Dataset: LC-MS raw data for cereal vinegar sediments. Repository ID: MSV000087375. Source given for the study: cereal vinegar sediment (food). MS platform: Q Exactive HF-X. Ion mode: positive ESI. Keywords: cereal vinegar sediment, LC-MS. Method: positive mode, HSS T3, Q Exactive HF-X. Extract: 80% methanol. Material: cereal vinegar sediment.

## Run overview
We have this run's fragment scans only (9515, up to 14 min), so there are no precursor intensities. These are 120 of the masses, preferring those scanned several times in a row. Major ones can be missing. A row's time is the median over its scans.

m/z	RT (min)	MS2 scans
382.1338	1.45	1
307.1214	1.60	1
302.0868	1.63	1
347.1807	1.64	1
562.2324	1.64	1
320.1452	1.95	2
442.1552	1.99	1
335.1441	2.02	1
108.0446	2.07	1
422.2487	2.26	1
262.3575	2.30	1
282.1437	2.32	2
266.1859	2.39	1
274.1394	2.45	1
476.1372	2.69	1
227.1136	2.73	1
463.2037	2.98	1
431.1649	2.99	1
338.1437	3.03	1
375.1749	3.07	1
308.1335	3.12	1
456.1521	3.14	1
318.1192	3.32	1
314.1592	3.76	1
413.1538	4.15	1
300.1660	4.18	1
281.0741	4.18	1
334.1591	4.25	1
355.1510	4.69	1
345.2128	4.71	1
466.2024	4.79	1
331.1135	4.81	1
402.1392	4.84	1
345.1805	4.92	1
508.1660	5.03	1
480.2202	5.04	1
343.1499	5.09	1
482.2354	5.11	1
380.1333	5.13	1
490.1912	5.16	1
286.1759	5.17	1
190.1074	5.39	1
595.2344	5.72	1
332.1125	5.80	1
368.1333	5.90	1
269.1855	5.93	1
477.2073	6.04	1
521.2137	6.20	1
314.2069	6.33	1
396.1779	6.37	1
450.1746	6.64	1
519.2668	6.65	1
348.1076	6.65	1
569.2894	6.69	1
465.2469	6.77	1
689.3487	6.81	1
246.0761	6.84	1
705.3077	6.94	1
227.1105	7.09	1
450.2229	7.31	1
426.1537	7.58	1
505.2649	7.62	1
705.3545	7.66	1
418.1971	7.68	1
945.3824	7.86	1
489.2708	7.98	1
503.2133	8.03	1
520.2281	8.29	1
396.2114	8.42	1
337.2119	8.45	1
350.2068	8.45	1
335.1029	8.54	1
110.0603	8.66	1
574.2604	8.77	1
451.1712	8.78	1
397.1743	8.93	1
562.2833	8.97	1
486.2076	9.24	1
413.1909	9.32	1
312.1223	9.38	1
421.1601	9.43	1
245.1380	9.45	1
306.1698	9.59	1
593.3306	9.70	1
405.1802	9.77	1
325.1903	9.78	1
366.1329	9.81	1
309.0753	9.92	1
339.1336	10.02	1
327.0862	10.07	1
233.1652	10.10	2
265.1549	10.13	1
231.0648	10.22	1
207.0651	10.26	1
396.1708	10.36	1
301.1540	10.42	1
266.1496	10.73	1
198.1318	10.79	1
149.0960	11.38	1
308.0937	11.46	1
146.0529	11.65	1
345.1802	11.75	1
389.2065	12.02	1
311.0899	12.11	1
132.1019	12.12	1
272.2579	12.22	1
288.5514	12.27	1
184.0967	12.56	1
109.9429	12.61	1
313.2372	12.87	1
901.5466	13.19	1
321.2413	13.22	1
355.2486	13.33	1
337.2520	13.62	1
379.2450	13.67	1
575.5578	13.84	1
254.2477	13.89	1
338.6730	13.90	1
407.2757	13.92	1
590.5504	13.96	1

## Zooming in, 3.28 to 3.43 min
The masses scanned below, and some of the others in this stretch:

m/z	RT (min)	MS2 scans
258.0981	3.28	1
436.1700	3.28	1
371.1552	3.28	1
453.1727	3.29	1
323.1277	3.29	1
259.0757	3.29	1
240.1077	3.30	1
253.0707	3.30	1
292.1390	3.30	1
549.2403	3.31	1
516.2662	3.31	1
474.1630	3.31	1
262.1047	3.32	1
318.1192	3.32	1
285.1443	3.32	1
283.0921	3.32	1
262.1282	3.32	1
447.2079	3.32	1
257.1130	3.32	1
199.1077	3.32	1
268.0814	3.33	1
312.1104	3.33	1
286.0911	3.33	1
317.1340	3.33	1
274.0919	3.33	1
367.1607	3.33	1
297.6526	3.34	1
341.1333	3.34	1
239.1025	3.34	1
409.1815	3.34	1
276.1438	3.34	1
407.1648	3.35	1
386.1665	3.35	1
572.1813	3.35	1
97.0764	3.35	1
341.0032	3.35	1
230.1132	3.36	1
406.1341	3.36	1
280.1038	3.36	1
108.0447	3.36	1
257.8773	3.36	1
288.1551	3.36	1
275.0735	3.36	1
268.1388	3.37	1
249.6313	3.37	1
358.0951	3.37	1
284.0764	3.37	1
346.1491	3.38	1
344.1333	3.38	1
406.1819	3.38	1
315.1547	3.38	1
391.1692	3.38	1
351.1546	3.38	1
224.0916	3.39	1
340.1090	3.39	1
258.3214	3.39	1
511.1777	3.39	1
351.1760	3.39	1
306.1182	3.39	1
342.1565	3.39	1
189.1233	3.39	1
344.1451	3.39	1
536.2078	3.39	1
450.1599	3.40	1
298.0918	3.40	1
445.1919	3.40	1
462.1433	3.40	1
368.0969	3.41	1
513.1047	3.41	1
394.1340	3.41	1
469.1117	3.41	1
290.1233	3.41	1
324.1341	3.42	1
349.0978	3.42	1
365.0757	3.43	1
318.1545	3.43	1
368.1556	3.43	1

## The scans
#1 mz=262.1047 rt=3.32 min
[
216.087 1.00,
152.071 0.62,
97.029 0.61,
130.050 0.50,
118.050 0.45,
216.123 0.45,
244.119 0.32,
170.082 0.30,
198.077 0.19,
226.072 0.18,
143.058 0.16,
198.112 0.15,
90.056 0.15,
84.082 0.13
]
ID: Fragments with one fitting formula: 170.082 C8H12NO3+, 152.071 C8H10NO2+, 130.050 C5H8NO3+, 118.050 C4H8NO3+, 97.029 C5H5O2+, 90.056 C3H8NO2+, 84.082 C5H10N+. No formula scored well. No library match.

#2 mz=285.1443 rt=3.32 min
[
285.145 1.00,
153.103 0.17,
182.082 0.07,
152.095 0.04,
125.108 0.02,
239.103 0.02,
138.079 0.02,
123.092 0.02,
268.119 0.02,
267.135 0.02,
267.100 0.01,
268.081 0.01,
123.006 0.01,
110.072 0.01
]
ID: Composition C13H21N2O5+; not identified further. Estimated probability 0.96.
Peaks:
  285.145 C13H21N2O5+ (precursor)
  268.119 C13H18NO5+
  267.135 C13H19N2O4+
  239.103 C11H15N2O4+
  182.082 C9H12NO3+
  153.103 C8H13N2O+
  152.095 C8H12N2O+•
  125.108 C7H13N2+
  123.092 C7H11N2+

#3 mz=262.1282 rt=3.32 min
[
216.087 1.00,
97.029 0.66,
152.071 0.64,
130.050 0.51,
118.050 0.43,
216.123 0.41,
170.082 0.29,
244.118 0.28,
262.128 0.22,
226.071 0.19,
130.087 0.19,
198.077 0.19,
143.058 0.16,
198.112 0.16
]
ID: Composition C11H20NO6+; not identified further. Estimated probability 1.00.
Peaks:
  262.128 C11H20NO6+ (precursor)
  244.118 C11H18NO5+
  216.123 C10H18NO4+
  216.087 C9H14NO5+
  198.077 C9H12NO4+
  170.082 C8H12NO3+
  152.071 C8H10NO2+
  130.087 C6H12NO2+
  130.050 C5H8NO3+
  118.050 C4H8NO3+
  97.029 C5H5O2+

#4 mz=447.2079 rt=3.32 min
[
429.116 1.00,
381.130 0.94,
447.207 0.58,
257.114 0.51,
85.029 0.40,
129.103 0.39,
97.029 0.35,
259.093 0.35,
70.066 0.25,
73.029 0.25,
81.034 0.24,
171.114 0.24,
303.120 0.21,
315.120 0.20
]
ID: Fragments with one fitting formula: 171.114 C8H15N2O2+, 129.103 C6H13N2O+, 97.029 C5H5O2+, 85.029 C4H5O2+, 81.034 C5H5O+, 73.029 C3H5O2+, 70.066 C4H8N+. Often a marker: 70.066 (proline immonium); isomers are possible. No formula scored well. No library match.

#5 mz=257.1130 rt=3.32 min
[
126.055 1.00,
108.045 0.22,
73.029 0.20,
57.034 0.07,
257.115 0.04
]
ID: Composition C11H17N2O5+; not identified further. Estimated probability 0.99.
Peaks:
  257.115 C11H17N2O5+ (precursor)
  126.055 C6H8NO2+
  108.045 C6H6NO+
  73.029 C3H5O2+
  57.034 C3H5O+

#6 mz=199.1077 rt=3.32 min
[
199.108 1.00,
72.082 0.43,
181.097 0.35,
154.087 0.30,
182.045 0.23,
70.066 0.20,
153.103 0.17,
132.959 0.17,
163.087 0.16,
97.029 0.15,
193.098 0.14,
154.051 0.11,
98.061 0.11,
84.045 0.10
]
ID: Composition C9H15N2O3+; not identified further. Estimated probability 0.98.
Peaks:
  199.108 C9H15N2O3+ (precursor)
  163.087 C9H11N2O+
  154.087 C8H12NO2+
  154.051 C7H8NO3+
  153.103 C8H13N2O+
  98.061 C5H8NO+
  97.029 C5H5O2+
  84.045 C4H6NO+
  72.082 C4H10N+
  70.066 C4H8N+

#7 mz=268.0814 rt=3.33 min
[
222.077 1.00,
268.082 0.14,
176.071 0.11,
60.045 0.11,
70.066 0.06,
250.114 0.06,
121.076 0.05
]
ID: Composition C12H14NO6+; not identified further. Estimated probability 1.00.
Peaks:
  268.082 C12H14NO6+ (precursor)
  222.077 C11H12NO4+
  176.071 C10H10NO2+
  70.066 C4H8N+
  60.045 C2H6NO+

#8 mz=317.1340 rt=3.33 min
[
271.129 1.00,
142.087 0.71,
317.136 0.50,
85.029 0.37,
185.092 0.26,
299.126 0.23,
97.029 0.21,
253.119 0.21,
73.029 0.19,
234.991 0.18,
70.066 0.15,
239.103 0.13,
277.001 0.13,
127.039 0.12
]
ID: Composition C13H21N2O7+; not identified further. Estimated probability 1.00.
Peaks:
  317.136 C13H21N2O7+ (precursor)
  271.129 C12H19N2O5+
  253.119 C12H17N2O4+
  239.103 C11H15N2O4+
  185.092 C8H13N2O3+
  142.087 C7H12NO2+
  127.039 C6H7O3+
  97.029 C5H5O2+
  85.029 C4H5O2+
  73.029 C3H5O2+
  70.066 C4H8N+

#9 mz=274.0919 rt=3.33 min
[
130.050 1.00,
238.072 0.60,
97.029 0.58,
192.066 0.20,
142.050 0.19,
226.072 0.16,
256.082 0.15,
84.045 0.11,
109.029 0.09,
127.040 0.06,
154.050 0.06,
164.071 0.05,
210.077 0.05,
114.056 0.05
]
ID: Composition C11H16NO7+; not identified further. Estimated probability 0.99.
Candidates for C11H17NO8 [M+H-H2O]+, with the chance of each:
  12% N-Fructosyl pyroglutamate, O=C(O)C1CCC(=O)N1CC1(O)OC(CO)C(O)C1O
  7% O=C(O)C1CCC(=O)N1CC1(O)OCC(O)C(O)C1O
  4% O=C(CN1C(=O)CCC1C(=O)O)C(O)C(O)C(O)CO
  77% none of these
Peaks:
  256.082 C11H14NO6+
  238.072 C11H12NO5+
  226.072 C10H12NO5+
  210.077 C10H12NO4+
  192.066 C10H10NO3+
  164.071 C9H10NO2+
  154.050 C7H8NO3+
  142.050 C6H8NO3+
  130.050 C5H8NO3+
  127.040 C6H7O3+
  114.056 C5H8NO2+
  109.029 C6H5O2+
  97.029 C5H5O2+
  84.045 C4H6NO+

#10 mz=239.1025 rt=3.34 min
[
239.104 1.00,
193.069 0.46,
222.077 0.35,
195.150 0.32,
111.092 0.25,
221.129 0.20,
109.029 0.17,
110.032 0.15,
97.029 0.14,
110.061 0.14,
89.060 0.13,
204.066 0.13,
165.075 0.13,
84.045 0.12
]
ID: Likely formula C11H14N2O4 ([M+H]+, ion C11H15N2O4+). Estimated probability 0.82.
Peaks:
  239.104 C11H15N2O4+ (precursor)
  222.077 C11H12NO4+
  204.066 C11H10NO3+
  111.092 C6H11N2+
  110.061 C6H8NO+
  109.029 C6H5O2+
  97.029 C5H5O2+
  89.060 C4H9O2+
  84.045 C4H6NO+

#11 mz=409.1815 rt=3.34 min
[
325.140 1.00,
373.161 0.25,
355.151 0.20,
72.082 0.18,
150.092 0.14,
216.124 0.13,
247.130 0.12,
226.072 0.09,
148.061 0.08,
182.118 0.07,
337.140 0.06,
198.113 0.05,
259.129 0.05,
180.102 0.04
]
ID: Likely formula C16H28N2O10 ([M+H]+, ion C16H29N2O10+). Estimated probability 0.96.
Candidates for C16H28N2O10 [M+H]+, with the chance of each:
  11% N-(1-deoxyfructos-1-yl)-valyl-glutamate, CC(C)C(NCC1(O)OCC(O)C(O)C1O)C(=O)NC(CCC(=O)O)C(=O)O
  3% N-(1-deoxyfructos-1-yl)-isoleucyl-aspartate, CCC(C)C(NCC1(O)OCC(O)C(O)C1O)C(=O)NC(CC(=O)O)C(=O)O
  3% CC(C)C(NCC(=O)C(O)C(O)C(O)CO)C(=O)NC(CCC(=O)O)C(=O)O (in silico)
  83% none of these
Peaks:
  373.161 C16H25N2O8+
  355.151 C16H23N2O7+
  325.140 C15H21N2O6+
  259.129 C11H19N2O5+
  247.130 C10H19N2O5+
  216.124 C10H18NO4+
  198.113 C10H16NO3+
  182.118 C10H16NO2+
  180.102 C10H14NO2+
  150.092 C9H12NO+
  148.061 C5H10NO4+
  72.082 C4H10N+

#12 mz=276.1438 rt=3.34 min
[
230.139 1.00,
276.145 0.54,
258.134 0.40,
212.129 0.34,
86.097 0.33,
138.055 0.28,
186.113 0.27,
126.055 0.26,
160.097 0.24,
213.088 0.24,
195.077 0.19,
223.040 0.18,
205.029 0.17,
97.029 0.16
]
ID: Composition C12H22NO6+; not identified further. Estimated probability 1.00. Class: Carboxylic acids and derivatives.
Peaks:
  276.145 C12H22NO6+ (precursor)
  258.134 C12H20NO5+
  230.139 C11H20NO4+
  212.129 C11H18NO3+
  186.113 C9H16NO3+
  160.097 C7H14NO3+
  138.055 C7H8NO2+
  126.055 C6H8NO2+
  97.029 C5H5O2+
  86.097 C5H12N+

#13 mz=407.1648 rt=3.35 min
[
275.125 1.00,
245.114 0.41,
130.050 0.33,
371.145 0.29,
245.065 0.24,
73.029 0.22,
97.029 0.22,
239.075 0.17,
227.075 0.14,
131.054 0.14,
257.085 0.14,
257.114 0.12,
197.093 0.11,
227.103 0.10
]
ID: Likely formula C16H26N2O10 ([M+H]+, ion C16H27N2O10+). Estimated probability 0.95.
Peaks:
  275.125 C11H19N2O6+
  257.114 C11H17N2O5+
  245.114 C10H17N2O5+
  227.103 C10H15N2O4+
  197.093 C9H13N2O3+
  130.050 C5H8NO3+
  97.029 C5H5O2+
  73.029 C3H5O2+

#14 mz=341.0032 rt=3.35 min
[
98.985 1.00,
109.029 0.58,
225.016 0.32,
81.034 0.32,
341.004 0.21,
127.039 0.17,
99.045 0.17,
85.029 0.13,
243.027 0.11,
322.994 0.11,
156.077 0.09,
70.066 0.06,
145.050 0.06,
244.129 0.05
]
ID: Likely formula C6H14O12P2 ([M+H]+, ion C6H15O12P2+). Estimated probability 0.96.
Candidates for C6H14O12P2 [M+H]+, with the chance of each:
  16% 1,6-di-O-phosphono-fructose, O=C(COP(=O)(O)O)C(O)C(O)C(O)COP(=O)(O)O
  14% Fosfructose, O=P(O)(O)OCC1OC(O)(COP(=O)(O)O)C(O)C1O
  9% 1D-Myo-inositol 1,3-bisphosphate, O=P(O)(O)OC1C(O)C(O)C(O)C(OP(=O)(O)O)C1O
  7% Glucose-1,6-diphosphate, O=P(O)(O)OCC1OC(OP(=O)(O)O)C(O)C(O)C1O
  4% O=P(O)(O)OCC1OC(O)C(OP(=O)(O)O)C(O)C1O (in silico)
  50% none of these
Peaks:
  341.004 C6H15O12P2+ (precursor)
  322.994 C6H13O11P2+
  243.027 C6H12O8P+
  145.050 C6H9O4+
  127.039 C6H7O3+
  109.029 C6H5O2+
  99.045 C5H7O2+
  98.985 H4O4P+
  85.029 C4H5O2+
  81.034 C5H5O+

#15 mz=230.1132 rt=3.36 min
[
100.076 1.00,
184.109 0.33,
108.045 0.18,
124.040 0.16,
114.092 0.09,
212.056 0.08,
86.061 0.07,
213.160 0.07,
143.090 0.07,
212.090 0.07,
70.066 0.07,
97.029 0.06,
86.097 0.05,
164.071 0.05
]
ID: Composition C9H16N3O4+; not identified further. Estimated probability 0.96.
Peaks:
  184.109 C8H14N3O2+
  124.040 C6H6NO2+
  114.092 C6H12NO+
  108.045 C6H6NO+
  100.076 C5H10NO+
  97.029 C5H5O2+
  86.097 C5H12N+
  86.061 C4H8NO+
  70.066 C4H8N+

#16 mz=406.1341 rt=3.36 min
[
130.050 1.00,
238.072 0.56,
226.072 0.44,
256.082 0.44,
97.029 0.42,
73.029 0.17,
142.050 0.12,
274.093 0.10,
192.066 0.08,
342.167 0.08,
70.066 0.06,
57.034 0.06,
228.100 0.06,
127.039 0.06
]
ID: Composition C16H24NO11+; not identified further. Estimated probability 0.95.
Peaks:
  274.093 C11H16NO7+
  256.082 C11H14NO6+
  238.072 C11H12NO5+
  226.072 C10H12NO5+
  192.066 C10H10NO3+
  142.050 C6H8NO3+
  130.050 C5H8NO3+
  127.039 C6H7O3+
  97.029 C5H5O2+
  73.029 C3H5O2+
  70.066 C4H8N+
  57.034 C3H5O+

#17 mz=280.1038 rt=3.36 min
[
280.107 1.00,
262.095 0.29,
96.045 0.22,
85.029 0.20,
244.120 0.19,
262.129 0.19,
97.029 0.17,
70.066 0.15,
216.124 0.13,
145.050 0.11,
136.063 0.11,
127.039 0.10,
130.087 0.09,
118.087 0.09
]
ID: Formula only (level 4): ion C11H14N5O4+; adduct uncertain.
Peaks:
  280.107 C11H14N5O4+ (precursor)
  262.095 C11H12N5O3+
  145.050 C6H9O4+
  136.063 C5H6N5+
  127.039 C6H7O3+
  97.029 C5H5O2+
  96.045 C5H6NO+
  85.029 C4H5O2+
  70.066 C4H8N+

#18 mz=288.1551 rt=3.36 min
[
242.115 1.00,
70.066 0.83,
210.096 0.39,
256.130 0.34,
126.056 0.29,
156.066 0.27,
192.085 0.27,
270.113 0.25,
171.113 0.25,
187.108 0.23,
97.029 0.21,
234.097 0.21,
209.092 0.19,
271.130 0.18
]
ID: Likely formula C12H21N3O5 ([M+H]+, ion C12H22N3O5+). Estimated probability 0.99.
Peaks:
  271.130 C12H19N2O5+
  256.130 C11H18N3O4+
  242.115 C10H16N3O4+
  209.092 C10H13N2O3+
  187.108 C8H15N2O3+
  171.113 C8H15N2O2+
  156.066 C7H10NO3+
  126.056 C6H8NO2+
  97.029 C5H5O2+
  70.066 C4H8N+

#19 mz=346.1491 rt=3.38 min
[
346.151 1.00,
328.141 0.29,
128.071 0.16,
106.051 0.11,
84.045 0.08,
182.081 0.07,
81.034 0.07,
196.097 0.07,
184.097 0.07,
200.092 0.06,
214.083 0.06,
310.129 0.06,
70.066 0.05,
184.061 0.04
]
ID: Best ion formula, uncertain: C15H24NO8+. Estimated probability 0.84.
Peaks:
  346.151 C15H24NO8+ (precursor)
  328.141 C15H22NO7+
  310.129 C15H20NO6+
  200.092 C9H14NO4+
  196.097 C10H14NO3+
  184.097 C9H14NO3+
  184.061 C8H10NO4+
  182.081 C9H12NO3+
  128.071 C6H10NO2+
  106.051 C3H8NO3+
  84.045 C4H6NO+
  81.034 C5H5O+
  70.066 C4H8N+

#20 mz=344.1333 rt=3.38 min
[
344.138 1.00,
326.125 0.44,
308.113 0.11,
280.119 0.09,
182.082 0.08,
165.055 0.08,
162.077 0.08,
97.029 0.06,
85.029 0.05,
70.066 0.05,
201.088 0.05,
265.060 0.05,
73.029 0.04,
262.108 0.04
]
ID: Likely formula C15H21NO8 ([M+H]+, ion C15H22NO8+). Estimated probability 0.96.
Candidates for C15H21NO8 [M+H]+, with the chance of each:
  15% N-(1-deoxy-fructopyranos-1-yl)-tyrosine betaine, O=C(O)C(Cc1ccc(O)cc1)NCC1(O)OCC(O)C(O)C1O
  11% O=CC(NC(Cc1ccc(O)cc1)C(=O)O)C(O)C(O)C(O)CO (in silico)
  9% O=C(O)C(Cc1ccc(O)cc1)NCC(=O)C(O)C(O)C(O)CO
  5% O=C(O)C(Cc1ccc(O)cc1)NC1(CO)OC(CO)C(O)C1O
  4% N-Fructosyl tyrosine, O=C(O)C(Cc1ccc(O)cc1)NCC1(O)OC(CO)C(O)C1O
  56% none of these
Peaks:
  344.138 C15H22NO8+ (precursor)
  326.125 C15H20NO7+
  308.113 C15H18NO6+
  280.119 C14H18NO5+
  265.060 C12H11NO6+•
  262.108 C14H16NO4+
  182.082 C9H12NO3+
  165.055 C9H9O3+
  162.077 C6H12NO4+
  97.029 C5H5O2+
  85.029 C4H5O2+
  73.029 C3H5O2+
  70.066 C4H8N+

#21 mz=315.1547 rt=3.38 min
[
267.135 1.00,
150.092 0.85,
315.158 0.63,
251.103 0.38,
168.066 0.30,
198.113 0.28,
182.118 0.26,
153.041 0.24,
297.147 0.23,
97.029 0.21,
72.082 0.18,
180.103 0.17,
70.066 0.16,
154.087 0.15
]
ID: Best ion formula, uncertain: C14H23N2O6+. Estimated probability 0.56.
Peaks:
  315.158 C14H23N2O6+ (precursor)
  267.135 C13H19N2O4+
  251.103 C12H15N2O4+
  198.113 C10H16NO3+
  182.118 C10H16NO2+
  180.103 C10H14NO2+
  168.066 C8H10NO3+
  154.087 C8H12NO2+
  150.092 C9H12NO+
  97.029 C5H5O2+
  72.082 C4H10N+
  70.066 C4H8N+

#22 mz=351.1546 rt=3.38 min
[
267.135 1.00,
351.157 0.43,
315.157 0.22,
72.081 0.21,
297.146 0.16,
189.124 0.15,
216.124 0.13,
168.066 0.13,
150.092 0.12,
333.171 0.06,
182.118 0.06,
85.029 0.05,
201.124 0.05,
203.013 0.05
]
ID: Ion C17H23N2O6+; neutral C17H22N2O6, RDBE 8; structure open.
Peaks:
  351.157 C17H23N2O6+ (precursor)
  297.146 C14H21N2O5+
  267.135 C13H19N2O4+
  216.124 C10H18NO4+
  201.124 C9H17N2O3+
  189.124 C8H17N2O3+
  182.118 C10H16NO2+
  168.066 C8H10NO3+
  150.092 C9H12NO+
  85.029 C4H5O2+
  72.081 C4H10N+

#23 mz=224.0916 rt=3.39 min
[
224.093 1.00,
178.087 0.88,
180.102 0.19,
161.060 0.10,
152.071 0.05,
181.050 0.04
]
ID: Composition C11H14NO4+; not identified further. Estimated probability 1.00.
Peaks:
  224.093 C11H14NO4+ (precursor)
  181.050 C9H9O4+
  180.102 C10H14NO2+
  178.087 C10H12NO2+
  161.060 C10H9O2+
  152.071 C8H10NO2+

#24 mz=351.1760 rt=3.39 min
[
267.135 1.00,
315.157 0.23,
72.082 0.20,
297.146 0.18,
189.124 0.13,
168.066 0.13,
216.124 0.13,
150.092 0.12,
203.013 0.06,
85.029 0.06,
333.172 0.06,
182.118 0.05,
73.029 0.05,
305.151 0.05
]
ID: Likely formula C14H26N2O8 ([M+H]+, ion C14H27N2O8+). Estimated probability 0.97.
Peaks:
  315.157 C14H23N2O6+
  297.146 C14H21N2O5+
  267.135 C13H19N2O4+
  216.124 C10H18NO4+
  189.124 C8H17N2O3+
  182.118 C10H16NO2+
  168.066 C8H10NO3+
  150.092 C9H12NO+
  85.029 C4H5O2+
  73.029 C3H5O2+
  72.082 C4H10N+

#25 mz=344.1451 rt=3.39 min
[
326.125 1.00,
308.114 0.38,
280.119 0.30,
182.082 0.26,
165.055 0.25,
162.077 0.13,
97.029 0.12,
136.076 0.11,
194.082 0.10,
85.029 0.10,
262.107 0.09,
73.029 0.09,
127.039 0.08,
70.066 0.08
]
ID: Fragments with one fitting formula: 162.077 C6H12NO4+, 136.076 C8H10NO+, 127.039 C6H7O3+, 97.029 C5H5O2+, 85.029 C4H5O2+, 73.029 C3H5O2+, 70.066 C4H8N+. No formula scored well. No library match.

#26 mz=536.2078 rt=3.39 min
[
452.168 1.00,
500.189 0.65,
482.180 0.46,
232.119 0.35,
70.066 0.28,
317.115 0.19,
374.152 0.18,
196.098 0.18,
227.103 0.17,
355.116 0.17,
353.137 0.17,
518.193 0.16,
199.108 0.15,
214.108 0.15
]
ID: Losses from the precursor: 2 H2O to 500.189, 3 H2O to 482.180. Fragments with one fitting formula: 70.066 C4H8N+. Often a marker: 70.066 (proline immonium); isomers are possible. No formula scored well. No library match.

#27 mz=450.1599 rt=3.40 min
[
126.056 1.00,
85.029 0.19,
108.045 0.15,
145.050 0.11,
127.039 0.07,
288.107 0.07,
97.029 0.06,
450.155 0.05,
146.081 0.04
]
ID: Composition C18H28NO12+; not identified further. Estimated probability 0.98.
Peaks:
  146.081 C6H12NO3+
  145.050 C6H9O4+
  127.039 C6H7O3+
  126.056 C6H8NO2+
  108.045 C6H6NO+
  97.029 C5H5O2+
  85.029 C4H5O2+

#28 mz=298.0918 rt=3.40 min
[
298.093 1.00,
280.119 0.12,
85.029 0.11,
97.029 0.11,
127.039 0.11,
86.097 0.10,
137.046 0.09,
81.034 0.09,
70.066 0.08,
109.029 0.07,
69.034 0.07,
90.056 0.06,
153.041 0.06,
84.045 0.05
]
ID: Best ion formula, uncertain: C13H16NO7+. Estimated probability 0.82.
Peaks:
  298.093 C13H16NO7+ (precursor)
  127.039 C6H7O3+
  109.029 C6H5O2+
  97.029 C5H5O2+
  90.056 C3H8NO2+
  86.097 C5H12N+
  85.029 C4H5O2+
  84.045 C4H6NO+
  81.034 C5H5O+
  70.066 C4H8N+
  69.034 C4H5O+

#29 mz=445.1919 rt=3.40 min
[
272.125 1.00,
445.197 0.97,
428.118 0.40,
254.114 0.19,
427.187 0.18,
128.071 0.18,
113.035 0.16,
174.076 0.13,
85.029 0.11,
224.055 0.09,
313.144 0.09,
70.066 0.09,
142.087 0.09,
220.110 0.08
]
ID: Fragments with one fitting formula: 142.087 C7H12NO2+, 128.071 C6H10NO2+, 113.035 C4H5N2O2+, 85.029 C4H5O2+, 70.066 C4H8N+. No formula scored well. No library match.

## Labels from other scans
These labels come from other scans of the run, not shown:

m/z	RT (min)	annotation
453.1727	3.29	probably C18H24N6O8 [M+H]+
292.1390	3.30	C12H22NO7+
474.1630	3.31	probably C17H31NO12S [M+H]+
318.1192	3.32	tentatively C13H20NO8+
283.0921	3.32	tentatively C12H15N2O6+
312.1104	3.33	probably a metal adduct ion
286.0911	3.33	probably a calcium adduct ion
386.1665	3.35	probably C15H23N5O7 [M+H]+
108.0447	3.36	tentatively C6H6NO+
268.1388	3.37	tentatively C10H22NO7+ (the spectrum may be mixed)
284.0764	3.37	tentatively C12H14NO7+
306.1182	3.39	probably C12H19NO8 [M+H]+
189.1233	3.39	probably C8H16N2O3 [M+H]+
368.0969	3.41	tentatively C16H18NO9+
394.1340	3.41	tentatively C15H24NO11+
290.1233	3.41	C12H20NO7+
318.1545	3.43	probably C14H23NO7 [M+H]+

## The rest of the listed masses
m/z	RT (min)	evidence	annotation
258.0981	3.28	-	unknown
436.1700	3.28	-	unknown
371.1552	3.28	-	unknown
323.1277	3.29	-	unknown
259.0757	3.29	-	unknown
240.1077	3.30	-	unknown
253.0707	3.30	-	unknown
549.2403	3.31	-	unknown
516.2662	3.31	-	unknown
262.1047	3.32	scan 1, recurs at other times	unknown (perhaps background, or a peak's tail)
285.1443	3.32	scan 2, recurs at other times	C13H21N2O5+ (perhaps background, or a peak's tail)
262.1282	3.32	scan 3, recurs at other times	C11H20NO6+ (perhaps background, or a peak's tail)
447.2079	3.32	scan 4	unknown
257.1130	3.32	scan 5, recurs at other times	C11H17N2O5+ (perhaps background, or a peak's tail)
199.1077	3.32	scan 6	C9H15N2O3+
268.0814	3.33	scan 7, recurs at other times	C12H14NO6+ (perhaps background, or a peak's tail)
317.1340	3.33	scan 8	C13H21N2O7+
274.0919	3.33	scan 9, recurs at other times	C11H16NO7+ (perhaps background, or a peak's tail)
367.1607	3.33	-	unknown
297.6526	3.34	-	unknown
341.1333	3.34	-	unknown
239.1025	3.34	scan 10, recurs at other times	probably C11H14N2O4 [M+H]+ (perhaps background, or a peak's tail)
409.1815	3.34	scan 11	probably C16H28N2O10 [M+H]+
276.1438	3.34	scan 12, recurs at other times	C12H22NO6+ (perhaps background, or a peak's tail)
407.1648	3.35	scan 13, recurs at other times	probably C16H26N2O10 [M+H]+ (perhaps background, or a peak's tail)
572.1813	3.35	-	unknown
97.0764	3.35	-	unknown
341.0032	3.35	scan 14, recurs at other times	probably C6H14O12P2 [M+H]+ (perhaps background, or a peak's tail)
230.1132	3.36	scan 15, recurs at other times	C9H16N3O4+ (perhaps background, or a peak's tail)
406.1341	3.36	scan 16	C16H24NO11+
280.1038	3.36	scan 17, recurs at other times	C11H14N5O4+ (perhaps background, or a peak's tail)
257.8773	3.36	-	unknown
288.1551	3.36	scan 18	probably C12H21N3O5 [M+H]+
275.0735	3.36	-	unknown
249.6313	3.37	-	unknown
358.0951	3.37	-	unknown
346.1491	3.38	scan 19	tentatively C15H24NO8+
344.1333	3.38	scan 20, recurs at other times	probably C15H21NO8 [M+H]+ (perhaps background, or a peak's tail)
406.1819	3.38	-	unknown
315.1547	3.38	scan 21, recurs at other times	tentatively C14H23N2O6+ (perhaps background, or a peak's tail)
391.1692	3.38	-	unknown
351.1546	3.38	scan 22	C17H23N2O6+
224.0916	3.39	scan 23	C11H14NO4+
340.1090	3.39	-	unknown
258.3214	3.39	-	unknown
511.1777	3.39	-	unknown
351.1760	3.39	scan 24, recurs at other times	probably C14H26N2O8 [M+H]+ (perhaps background, or a peak's tail)
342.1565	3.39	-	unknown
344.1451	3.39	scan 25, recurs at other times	unknown (perhaps background, or a peak's tail)
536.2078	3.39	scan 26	unknown
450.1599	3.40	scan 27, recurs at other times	C18H28NO12+ (perhaps background, or a peak's tail)
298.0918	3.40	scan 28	tentatively C13H16NO7+
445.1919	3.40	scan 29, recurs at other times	unknown (perhaps background, or a peak's tail)
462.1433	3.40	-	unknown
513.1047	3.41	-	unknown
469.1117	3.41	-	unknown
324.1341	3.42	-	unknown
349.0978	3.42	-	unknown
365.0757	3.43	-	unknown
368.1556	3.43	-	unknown